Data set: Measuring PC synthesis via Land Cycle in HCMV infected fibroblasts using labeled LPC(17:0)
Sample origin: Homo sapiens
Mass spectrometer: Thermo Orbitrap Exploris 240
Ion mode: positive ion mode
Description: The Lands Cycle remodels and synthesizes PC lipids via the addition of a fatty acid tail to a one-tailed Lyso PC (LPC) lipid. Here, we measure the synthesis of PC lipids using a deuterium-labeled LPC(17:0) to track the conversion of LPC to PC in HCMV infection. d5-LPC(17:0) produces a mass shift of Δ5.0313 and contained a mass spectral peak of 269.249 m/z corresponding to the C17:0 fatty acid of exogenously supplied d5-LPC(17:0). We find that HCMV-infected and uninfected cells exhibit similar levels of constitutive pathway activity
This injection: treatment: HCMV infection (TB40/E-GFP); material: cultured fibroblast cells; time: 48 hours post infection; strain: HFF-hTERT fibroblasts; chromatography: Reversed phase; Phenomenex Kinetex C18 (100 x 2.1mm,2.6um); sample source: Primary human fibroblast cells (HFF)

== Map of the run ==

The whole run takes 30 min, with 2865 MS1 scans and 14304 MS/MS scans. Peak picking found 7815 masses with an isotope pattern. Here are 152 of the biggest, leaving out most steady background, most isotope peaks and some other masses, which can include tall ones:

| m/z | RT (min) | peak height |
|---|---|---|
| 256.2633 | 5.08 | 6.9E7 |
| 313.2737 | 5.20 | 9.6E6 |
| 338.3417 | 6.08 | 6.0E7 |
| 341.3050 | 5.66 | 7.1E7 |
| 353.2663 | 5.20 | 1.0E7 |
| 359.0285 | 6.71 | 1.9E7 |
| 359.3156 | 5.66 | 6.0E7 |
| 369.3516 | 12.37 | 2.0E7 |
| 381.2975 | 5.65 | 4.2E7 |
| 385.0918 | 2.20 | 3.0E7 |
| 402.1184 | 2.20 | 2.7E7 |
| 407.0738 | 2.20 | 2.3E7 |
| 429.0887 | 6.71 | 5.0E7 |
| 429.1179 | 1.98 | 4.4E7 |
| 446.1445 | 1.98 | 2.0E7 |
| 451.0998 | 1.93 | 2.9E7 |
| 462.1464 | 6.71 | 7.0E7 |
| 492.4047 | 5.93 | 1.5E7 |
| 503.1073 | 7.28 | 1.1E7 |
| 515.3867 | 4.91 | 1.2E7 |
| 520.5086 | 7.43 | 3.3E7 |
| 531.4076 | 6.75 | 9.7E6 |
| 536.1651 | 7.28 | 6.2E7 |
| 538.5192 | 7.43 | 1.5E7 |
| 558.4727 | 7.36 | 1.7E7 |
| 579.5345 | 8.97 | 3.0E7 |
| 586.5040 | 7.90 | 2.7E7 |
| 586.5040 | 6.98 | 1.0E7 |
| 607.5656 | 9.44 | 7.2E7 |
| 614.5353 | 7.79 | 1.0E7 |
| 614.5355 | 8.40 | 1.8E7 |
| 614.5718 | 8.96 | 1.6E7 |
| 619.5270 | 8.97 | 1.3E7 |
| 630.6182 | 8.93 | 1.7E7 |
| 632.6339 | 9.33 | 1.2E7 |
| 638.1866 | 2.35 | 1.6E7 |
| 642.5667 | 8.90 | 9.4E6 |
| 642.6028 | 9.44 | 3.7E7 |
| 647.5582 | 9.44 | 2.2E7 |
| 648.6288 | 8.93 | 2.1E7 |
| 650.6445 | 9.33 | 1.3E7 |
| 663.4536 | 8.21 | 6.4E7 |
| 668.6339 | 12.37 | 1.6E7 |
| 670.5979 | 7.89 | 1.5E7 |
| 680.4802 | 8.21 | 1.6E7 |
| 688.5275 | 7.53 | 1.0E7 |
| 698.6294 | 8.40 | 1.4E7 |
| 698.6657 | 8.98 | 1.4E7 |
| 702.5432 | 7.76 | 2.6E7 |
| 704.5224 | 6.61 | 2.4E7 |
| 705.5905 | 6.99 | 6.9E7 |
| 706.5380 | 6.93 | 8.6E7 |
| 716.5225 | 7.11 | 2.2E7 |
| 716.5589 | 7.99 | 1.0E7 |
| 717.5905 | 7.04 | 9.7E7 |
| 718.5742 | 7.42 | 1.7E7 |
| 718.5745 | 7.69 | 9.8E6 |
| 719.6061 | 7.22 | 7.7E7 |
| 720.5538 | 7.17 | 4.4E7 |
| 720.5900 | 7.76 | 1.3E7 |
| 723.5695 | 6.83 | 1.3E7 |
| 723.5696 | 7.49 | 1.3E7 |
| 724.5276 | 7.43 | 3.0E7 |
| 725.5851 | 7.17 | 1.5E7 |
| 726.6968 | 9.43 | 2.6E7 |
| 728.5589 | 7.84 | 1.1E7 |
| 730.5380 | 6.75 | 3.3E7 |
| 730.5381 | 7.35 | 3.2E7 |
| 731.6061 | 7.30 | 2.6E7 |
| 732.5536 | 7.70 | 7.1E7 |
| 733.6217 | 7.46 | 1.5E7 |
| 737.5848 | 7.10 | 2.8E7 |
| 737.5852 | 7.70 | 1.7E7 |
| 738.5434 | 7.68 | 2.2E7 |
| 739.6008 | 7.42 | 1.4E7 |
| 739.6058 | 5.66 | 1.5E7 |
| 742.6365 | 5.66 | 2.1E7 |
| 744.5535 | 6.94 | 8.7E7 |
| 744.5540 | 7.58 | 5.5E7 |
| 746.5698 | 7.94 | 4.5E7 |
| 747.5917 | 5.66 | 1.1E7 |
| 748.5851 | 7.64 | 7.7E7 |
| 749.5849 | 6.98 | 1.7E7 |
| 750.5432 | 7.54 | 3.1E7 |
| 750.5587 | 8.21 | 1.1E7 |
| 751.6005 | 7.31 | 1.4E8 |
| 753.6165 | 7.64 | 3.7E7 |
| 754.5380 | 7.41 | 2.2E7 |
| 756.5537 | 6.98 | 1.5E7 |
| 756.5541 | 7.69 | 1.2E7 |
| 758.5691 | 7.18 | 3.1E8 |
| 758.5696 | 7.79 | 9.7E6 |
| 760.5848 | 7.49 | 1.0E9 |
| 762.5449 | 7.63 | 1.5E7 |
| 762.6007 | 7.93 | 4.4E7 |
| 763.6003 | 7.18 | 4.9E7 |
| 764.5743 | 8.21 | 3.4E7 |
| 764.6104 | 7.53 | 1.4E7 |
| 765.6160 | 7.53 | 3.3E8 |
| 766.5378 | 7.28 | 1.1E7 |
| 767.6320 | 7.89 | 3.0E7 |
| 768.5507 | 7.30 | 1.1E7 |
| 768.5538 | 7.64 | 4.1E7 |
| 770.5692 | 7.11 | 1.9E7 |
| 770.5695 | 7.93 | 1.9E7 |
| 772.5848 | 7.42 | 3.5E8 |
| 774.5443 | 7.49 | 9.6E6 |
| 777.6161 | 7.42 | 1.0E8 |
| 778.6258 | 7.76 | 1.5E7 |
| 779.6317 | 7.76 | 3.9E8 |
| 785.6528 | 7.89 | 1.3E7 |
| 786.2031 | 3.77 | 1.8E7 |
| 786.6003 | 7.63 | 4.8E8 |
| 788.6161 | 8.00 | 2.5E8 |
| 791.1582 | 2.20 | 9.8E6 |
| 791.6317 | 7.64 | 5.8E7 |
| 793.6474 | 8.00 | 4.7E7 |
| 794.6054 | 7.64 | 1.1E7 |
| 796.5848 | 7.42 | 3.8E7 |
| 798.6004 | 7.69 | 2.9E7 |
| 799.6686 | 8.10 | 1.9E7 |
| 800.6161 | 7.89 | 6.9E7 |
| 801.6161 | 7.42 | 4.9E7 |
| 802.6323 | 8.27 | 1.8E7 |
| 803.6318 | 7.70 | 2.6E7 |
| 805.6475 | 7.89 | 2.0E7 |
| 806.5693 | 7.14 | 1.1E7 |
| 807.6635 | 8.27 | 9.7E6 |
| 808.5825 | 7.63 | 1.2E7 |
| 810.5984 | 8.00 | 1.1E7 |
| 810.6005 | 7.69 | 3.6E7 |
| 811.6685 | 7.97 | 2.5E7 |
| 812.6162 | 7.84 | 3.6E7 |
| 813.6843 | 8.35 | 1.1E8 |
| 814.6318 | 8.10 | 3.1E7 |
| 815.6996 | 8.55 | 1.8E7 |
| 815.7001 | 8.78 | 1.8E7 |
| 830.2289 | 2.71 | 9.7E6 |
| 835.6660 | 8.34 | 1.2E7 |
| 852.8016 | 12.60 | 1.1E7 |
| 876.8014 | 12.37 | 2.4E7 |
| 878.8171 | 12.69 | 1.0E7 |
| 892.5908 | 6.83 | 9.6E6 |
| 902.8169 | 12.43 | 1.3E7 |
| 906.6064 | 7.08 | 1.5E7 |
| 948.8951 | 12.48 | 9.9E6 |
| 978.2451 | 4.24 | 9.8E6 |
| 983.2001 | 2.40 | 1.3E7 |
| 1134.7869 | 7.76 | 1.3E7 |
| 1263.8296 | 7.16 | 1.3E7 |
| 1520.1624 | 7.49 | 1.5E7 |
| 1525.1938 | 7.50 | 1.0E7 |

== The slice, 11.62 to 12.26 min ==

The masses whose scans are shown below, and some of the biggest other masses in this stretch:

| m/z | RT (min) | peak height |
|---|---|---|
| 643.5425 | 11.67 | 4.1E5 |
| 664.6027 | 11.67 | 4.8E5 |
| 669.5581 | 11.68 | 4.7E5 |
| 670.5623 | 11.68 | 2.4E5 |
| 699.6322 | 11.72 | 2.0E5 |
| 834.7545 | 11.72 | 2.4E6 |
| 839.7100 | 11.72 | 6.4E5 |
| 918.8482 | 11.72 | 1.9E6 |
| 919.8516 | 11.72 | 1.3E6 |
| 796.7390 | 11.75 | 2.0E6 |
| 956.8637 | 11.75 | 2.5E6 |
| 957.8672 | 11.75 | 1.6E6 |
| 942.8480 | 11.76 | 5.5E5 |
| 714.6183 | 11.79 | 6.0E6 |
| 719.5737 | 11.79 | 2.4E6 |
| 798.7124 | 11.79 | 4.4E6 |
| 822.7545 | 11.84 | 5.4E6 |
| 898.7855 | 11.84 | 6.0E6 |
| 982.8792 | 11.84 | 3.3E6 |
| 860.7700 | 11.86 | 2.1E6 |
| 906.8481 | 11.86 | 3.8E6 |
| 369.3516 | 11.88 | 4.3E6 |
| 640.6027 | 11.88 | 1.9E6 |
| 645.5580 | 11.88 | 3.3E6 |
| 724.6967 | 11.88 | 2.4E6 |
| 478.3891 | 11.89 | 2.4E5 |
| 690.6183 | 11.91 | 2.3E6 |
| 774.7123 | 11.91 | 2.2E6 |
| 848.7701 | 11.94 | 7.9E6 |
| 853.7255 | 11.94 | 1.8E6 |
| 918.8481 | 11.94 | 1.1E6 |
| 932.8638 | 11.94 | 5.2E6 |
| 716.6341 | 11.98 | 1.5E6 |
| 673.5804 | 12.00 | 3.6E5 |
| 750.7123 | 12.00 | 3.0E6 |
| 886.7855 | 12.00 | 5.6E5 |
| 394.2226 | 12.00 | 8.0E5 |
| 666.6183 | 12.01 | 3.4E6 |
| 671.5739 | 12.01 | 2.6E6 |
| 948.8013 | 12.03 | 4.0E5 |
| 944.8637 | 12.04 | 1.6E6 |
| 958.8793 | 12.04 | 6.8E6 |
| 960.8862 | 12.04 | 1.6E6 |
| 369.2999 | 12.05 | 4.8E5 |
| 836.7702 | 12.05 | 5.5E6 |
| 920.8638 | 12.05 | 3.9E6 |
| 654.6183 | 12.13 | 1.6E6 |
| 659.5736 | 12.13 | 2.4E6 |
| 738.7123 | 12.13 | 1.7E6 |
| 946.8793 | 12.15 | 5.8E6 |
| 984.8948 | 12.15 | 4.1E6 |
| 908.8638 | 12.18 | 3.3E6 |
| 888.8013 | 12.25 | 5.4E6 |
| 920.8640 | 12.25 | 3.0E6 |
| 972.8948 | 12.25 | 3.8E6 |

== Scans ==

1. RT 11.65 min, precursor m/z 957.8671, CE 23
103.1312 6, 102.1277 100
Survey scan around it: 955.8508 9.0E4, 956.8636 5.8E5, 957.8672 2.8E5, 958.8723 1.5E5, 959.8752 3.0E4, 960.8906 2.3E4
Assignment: Ion formula C61H114NO6+; adduct and structure open. Class: Glycerolipids. What was isolated is the M+1 isotope of that ion.

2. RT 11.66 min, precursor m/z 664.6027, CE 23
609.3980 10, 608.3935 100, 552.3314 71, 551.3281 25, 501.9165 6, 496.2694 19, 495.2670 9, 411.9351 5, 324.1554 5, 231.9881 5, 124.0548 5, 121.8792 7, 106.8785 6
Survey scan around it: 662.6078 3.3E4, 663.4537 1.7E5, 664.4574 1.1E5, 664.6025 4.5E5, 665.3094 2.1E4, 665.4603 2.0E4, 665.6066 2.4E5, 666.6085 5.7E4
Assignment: Ion formula C45H78NO2+; adduct and structure open. This ion alone may not settle the call. Much of the strong signal is not assigned to this ion.

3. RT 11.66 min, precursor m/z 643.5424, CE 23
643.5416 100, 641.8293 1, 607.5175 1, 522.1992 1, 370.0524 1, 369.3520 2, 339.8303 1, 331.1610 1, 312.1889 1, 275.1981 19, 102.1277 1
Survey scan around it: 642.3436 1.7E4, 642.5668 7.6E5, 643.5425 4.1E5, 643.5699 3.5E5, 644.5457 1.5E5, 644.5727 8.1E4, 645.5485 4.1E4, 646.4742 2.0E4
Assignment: Likely the lipid CE 16:2 (C43H72O2, [M+Na]+). This scan alone may not settle the call.
Peak formulas, by exact mass:
  275.1981 = C16H28NaO2+
  369.3520 = C27H45+
  643.5416 = precursor

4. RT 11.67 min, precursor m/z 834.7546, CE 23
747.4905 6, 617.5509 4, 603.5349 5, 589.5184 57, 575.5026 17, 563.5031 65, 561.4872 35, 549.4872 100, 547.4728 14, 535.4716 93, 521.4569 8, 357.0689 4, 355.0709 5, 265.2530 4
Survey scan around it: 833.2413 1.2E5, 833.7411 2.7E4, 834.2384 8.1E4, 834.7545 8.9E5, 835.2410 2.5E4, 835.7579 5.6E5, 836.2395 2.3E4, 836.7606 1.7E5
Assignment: Lipid: TG 49:2 (C52H96O6, [M+NH4]+).
Peak formulas, by exact mass:
  265.2530 = C18H33O+
  521.4569 = C33H61O4+
  535.4716 = C34H63O4+
  547.4728 = C35H63O4+
  549.4872 = C35H65O4+
  561.4872 = C36H65O4+
  563.5031 = C36H67O4+
  575.5026 = C37H67O4+
  589.5184 = C38H69O4+
  603.5349 = C39H71O4+
  617.5509 = C40H73O4+

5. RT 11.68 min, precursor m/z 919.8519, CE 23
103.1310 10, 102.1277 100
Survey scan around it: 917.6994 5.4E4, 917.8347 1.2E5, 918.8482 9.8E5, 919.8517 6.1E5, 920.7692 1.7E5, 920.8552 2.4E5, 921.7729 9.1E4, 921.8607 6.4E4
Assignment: Ion formula C58H112NO6+; adduct and structure open. What was isolated is the M+1 isotope of that ion.

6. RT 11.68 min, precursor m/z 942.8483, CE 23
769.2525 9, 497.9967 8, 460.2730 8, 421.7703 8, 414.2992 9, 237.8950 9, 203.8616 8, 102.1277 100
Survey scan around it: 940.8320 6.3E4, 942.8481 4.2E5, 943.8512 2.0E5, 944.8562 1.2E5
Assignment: Best ion formula, uncertain: C60H112NO6+. Class: Glycerolipids.
Peak formulas, by exact mass:
  414.2992 = C26H40NO3+

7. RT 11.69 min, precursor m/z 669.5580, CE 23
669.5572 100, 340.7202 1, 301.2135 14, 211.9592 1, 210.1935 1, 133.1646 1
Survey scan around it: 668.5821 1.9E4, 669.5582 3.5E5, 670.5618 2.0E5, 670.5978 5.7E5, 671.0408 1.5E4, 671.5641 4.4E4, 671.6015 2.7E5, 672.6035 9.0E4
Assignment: Tentatively the lipid CE 18:3 (C45H74O2, [M+Na]+). This scan alone may not settle the call.
Peak formulas, by exact mass:
  301.2135 = C18H30NaO2+
  669.5572 = precursor

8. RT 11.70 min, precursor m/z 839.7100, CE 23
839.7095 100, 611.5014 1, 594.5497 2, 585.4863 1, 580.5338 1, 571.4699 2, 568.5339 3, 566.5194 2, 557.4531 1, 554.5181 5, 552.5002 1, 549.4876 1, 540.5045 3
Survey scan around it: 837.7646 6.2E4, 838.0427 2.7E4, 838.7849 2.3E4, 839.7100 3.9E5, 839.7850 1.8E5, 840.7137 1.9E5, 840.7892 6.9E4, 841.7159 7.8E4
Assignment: Elutes with scan 4, and together they fit one molecule, C52H96O6, as [M+NH4]+ there and [M+Na]+ here. The ion is then C52H96NaO6+.

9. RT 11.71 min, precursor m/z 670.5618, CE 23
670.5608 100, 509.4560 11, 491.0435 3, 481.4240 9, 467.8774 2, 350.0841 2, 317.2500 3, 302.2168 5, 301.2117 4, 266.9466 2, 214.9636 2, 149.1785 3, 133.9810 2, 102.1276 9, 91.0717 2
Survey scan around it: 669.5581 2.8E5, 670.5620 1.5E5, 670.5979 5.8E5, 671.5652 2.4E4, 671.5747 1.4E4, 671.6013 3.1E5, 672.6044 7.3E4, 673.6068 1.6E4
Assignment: Ion formula C45H74NaO2+; adduct and structure open. What was isolated is the M+1 isotope of that ion. The spectrum may be mixed.

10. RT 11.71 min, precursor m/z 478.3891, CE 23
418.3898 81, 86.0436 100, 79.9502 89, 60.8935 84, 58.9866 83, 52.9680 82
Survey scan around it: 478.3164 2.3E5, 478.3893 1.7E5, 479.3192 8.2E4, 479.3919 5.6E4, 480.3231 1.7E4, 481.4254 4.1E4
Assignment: Best ion formula, uncertain: C29H52NO4+. Much of the strong signal is not assigned to this ion. The spectrum may be mixed.

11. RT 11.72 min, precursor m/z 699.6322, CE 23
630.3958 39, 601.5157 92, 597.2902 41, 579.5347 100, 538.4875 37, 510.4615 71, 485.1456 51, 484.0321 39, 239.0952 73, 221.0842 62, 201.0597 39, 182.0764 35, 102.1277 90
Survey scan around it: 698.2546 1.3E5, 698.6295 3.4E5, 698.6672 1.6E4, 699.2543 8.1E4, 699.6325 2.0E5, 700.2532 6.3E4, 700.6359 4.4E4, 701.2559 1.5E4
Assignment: Best ion formula, uncertain: C42H84NO6+. What was isolated is the M+1 isotope of that ion.

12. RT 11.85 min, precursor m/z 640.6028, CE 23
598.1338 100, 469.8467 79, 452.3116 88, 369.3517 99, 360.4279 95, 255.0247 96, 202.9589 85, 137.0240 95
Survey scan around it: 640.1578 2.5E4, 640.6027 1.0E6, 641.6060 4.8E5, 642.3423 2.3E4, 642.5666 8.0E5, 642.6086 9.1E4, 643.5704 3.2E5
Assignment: Fragments are those of a cholesteryl ester. Mass fits CE 16:1, C43H74O2, as [M+NH4]+. Double-bond position and branching are not determined.
Peak formulas, by exact mass:
  369.3517 = C27H45+

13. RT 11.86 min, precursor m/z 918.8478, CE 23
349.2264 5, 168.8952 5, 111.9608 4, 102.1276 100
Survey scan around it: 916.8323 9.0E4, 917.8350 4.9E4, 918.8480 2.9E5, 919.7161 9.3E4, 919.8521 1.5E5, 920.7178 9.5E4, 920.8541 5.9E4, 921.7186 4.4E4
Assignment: Ion formula C58H112NO6+; adduct and structure open. Class: Glycerolipids.

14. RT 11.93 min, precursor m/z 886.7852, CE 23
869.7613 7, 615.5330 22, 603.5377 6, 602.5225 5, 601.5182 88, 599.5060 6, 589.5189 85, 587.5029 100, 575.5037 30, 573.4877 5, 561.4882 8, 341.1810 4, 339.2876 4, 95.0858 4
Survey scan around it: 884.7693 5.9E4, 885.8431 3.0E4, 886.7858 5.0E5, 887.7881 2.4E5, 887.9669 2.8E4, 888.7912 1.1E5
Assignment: Lipid: TG 53:4 (C56H100O6, [M+NH4]+).
Peak formulas, by exact mass:
  95.0858 = C7H11+
  561.4882 = C36H65O4+
  573.4877 = C37H65O4+
  575.5037 = C37H67O4+
  587.5029 = C38H67O4+
  589.5189 = C38H69O4+
  601.5182 = C39H69O4+
  615.5330 = C40H71O4+
  869.7613 = C56H101O6+ (loss of NH3)

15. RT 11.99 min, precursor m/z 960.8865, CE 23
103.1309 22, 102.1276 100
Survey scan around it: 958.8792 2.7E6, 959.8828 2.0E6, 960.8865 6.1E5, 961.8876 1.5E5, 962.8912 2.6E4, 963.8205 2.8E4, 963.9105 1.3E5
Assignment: Best ion formula, uncertain: C61H116NO6+. What was isolated is the M+2 isotope of that ion.

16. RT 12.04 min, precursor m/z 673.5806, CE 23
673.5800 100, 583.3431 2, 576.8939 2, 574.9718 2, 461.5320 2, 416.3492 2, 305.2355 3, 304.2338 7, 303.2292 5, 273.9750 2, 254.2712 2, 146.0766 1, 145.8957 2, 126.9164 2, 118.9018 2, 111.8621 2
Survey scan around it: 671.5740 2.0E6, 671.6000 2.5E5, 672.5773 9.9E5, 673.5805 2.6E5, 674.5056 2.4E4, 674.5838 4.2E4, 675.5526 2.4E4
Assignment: Best ion formula, uncertain: C45H76NaO2+. What was isolated is the M+2 isotope of that ion.

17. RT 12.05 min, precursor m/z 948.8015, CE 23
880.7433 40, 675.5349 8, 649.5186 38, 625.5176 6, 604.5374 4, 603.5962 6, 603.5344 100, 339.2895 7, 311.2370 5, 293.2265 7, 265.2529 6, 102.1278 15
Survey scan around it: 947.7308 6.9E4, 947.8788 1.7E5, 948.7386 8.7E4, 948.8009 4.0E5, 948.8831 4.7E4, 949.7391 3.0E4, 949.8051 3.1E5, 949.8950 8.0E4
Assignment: Ion formula C61H106NO6+; adduct and structure open. Class: Glycerolipids.
Peak formulas, by exact mass:
  265.2529 = C18H33O+
  293.2265 = C22H29+
  311.2370 = C22H31O+
  339.2895 = C21H39O3+
  603.5344 = C39H71O4+
  625.5176 = C41H69O4+
  649.5186 = C43H69O4+
  675.5349 = C45H71O4+

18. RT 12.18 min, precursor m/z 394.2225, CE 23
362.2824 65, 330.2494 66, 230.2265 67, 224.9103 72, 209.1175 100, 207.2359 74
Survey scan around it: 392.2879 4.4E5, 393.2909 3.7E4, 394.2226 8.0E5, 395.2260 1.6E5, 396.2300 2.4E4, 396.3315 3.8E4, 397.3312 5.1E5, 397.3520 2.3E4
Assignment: Best ion formula, uncertain: C21H32NO6+. This scan alone may not settle the call.

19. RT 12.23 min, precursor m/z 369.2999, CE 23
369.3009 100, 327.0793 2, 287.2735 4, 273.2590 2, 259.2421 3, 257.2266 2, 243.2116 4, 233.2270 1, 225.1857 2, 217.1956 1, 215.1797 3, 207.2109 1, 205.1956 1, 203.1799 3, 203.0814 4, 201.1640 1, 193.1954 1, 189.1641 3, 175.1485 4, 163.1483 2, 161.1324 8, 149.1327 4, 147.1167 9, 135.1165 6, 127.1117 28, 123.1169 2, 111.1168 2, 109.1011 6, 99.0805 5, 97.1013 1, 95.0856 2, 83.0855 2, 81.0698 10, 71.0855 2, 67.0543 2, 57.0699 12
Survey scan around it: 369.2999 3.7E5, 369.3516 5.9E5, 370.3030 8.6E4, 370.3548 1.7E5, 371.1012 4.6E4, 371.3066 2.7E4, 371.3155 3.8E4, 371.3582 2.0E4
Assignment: Best ion formula, uncertain: C22H41O4+. Possibly formed in the source. The spectrum may be mixed.
Peak formulas, by exact mass:
  57.0699 = C4H9+
  67.0543 = C5H7+
  71.0855 = C5H11+
  81.0698 = C6H9+
  83.0855 = C6H11+
  95.0856 = C7H11+
  97.1013 = C7H13+
  99.0805 = C6H11O+
  109.1011 = C8H13+
  111.1168 = C8H15+
  123.1169 = C9H15+
  127.1117 = C8H15O+
  135.1165 = C10H15+
  147.1167 = C11H15+
  149.1327 = C11H17+
  161.1324 = C12H17+
  163.1483 = C12H19+
  175.1485 = C13H19+
  189.1641 = C14H21+
  193.1954 = C14H25+ (loss of C8H16O4)
  201.1640 = C15H21+
  205.1956 = C15H25+ (loss of C7H16O4)
  207.2109 = C15H27+ (loss of C7H14O4)
  225.1857 = C14H25O2+ (loss of C8H16O2)
  233.2270 = C17H29+ (loss of C5H12O4)
  257.2266 = C19H29+
  259.2421 = C19H31+
  287.2735 = C21H35+
  369.3009 = precursor

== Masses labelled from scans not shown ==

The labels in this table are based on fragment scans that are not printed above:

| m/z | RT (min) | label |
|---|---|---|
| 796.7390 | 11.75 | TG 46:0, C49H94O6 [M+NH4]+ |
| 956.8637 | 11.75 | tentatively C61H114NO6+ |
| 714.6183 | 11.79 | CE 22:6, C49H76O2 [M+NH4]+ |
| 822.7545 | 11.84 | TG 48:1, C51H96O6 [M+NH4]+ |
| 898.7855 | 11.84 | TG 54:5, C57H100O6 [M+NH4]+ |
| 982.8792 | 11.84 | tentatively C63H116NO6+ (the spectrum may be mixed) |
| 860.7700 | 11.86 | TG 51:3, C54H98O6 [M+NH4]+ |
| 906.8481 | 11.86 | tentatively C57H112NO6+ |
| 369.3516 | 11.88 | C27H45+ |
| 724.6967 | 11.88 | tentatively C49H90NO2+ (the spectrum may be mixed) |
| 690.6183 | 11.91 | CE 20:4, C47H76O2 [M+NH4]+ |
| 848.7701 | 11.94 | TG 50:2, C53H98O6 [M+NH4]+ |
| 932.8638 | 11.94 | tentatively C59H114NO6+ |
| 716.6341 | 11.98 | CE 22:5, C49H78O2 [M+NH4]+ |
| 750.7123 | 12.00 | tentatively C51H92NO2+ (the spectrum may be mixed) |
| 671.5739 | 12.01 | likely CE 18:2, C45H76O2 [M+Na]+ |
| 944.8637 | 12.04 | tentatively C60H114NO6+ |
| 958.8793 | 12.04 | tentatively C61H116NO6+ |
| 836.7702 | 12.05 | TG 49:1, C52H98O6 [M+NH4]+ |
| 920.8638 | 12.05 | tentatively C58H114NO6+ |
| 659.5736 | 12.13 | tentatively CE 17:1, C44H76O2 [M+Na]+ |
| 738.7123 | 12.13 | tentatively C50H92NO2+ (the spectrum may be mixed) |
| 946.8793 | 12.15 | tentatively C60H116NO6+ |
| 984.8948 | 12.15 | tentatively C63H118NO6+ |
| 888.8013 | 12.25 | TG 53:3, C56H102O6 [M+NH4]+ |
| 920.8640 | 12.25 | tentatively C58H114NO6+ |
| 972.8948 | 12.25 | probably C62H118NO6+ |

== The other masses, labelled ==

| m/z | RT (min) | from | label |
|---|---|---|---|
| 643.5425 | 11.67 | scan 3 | likely CE 16:2, C43H72O2 [M+Na]+ |
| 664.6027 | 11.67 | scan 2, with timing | probably [M+NH4]+ of the molecule that gives 669.5581 (tentatively CE 18:3) |
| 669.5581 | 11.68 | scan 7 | tentatively CE 18:3, C45H74O2 [M+Na]+ |
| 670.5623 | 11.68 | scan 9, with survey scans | probably an isotope peak of 669.5581 |
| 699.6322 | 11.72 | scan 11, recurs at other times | perhaps an isotope peak of C42H84NO6+ (perhaps background, or a peak's tail) |
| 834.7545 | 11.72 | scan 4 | TG 49:2, C52H96O6 [M+NH4]+ |
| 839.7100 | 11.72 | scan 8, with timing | probably [M+Na]+ of the molecule that gives 834.7545 (TG 49:2) |
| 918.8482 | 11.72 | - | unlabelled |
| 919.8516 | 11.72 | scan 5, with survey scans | probably an isotope peak of 918.8482 |
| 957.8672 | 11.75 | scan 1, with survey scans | probably an isotope peak of 956.8637 |
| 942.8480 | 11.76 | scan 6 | tentatively C60H112NO6+ |
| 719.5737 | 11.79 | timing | probably [M+Na]+ of the molecule that gives 714.6183 (CE 22:6) |
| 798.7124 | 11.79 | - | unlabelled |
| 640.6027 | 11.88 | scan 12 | CE 16:1, C43H74O2 [M+NH4]+ |
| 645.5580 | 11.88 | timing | probably [M+Na]+ of the molecule that gives 640.6027 (CE 16:1) |
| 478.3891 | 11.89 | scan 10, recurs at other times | tentatively C29H52NO4+ (the spectrum may be mixed) (perhaps background, or a peak's tail) |
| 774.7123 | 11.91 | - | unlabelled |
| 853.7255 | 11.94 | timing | probably [M+Na]+ of the molecule that gives 848.7701 (TG 50:2) |
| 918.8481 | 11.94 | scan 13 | C58H112NO6+ |
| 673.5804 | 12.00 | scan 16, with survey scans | probably an isotope peak of 671.5739 |
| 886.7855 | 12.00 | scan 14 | TG 53:4, C56H100O6 [M+NH4]+ |
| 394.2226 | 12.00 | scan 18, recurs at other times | tentatively C21H32NO6+ (perhaps background, or a peak's tail) |
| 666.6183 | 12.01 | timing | probably [M+NH4]+ of the molecule that gives 671.5739 (likely CE 18:2) |
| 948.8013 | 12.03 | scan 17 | C61H106NO6+ |
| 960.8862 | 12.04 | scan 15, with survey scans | probably an isotope peak of 958.8793 |
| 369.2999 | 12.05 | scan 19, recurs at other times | tentatively C22H41O4+ (the spectrum may be mixed) (perhaps background, or a peak's tail) |
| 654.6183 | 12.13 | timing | probably [M+NH4]+ of the molecule that gives 659.5736 (tentatively CE 17:1) |
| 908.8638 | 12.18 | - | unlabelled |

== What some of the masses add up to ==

- At 11.68 min, 2 masses probably come from one molecule, tentatively CE 18:3 (C45H74O2): 669.5581 [M+Na]+ and 664.6027 [M+NH4]+.
- At 11.72 min, 2 masses probably come from one molecule, TG 49:2 (C52H96O6): 834.7545 [M+NH4]+ and 839.7100 [M+Na]+.
- At 11.79 min, 2 masses probably come from one molecule, CE 22:6 (C49H76O2): 714.6183 [M+NH4]+ and 719.5737 [M+Na]+.
- At 11.88 min, 2 masses probably come from one molecule, CE 16:1 (C43H74O2): 640.6027 [M+NH4]+ and 645.5580 [M+Na]+.
- At 11.94 min, 2 masses probably come from one molecule, TG 50:2 (C53H98O6): 848.7701 [M+NH4]+ and 853.7255 [M+Na]+.
- At 12.01 min, 2 masses probably come from one molecule, likely CE 18:2 (C45H76O2): 671.5739 [M+Na]+ and 666.6183 [M+NH4]+.
- At 12.13 min, 2 masses probably come from one molecule, tentatively CE 17:1 (C44H76O2): 659.5736 [M+Na]+ and 654.6183 [M+NH4]+.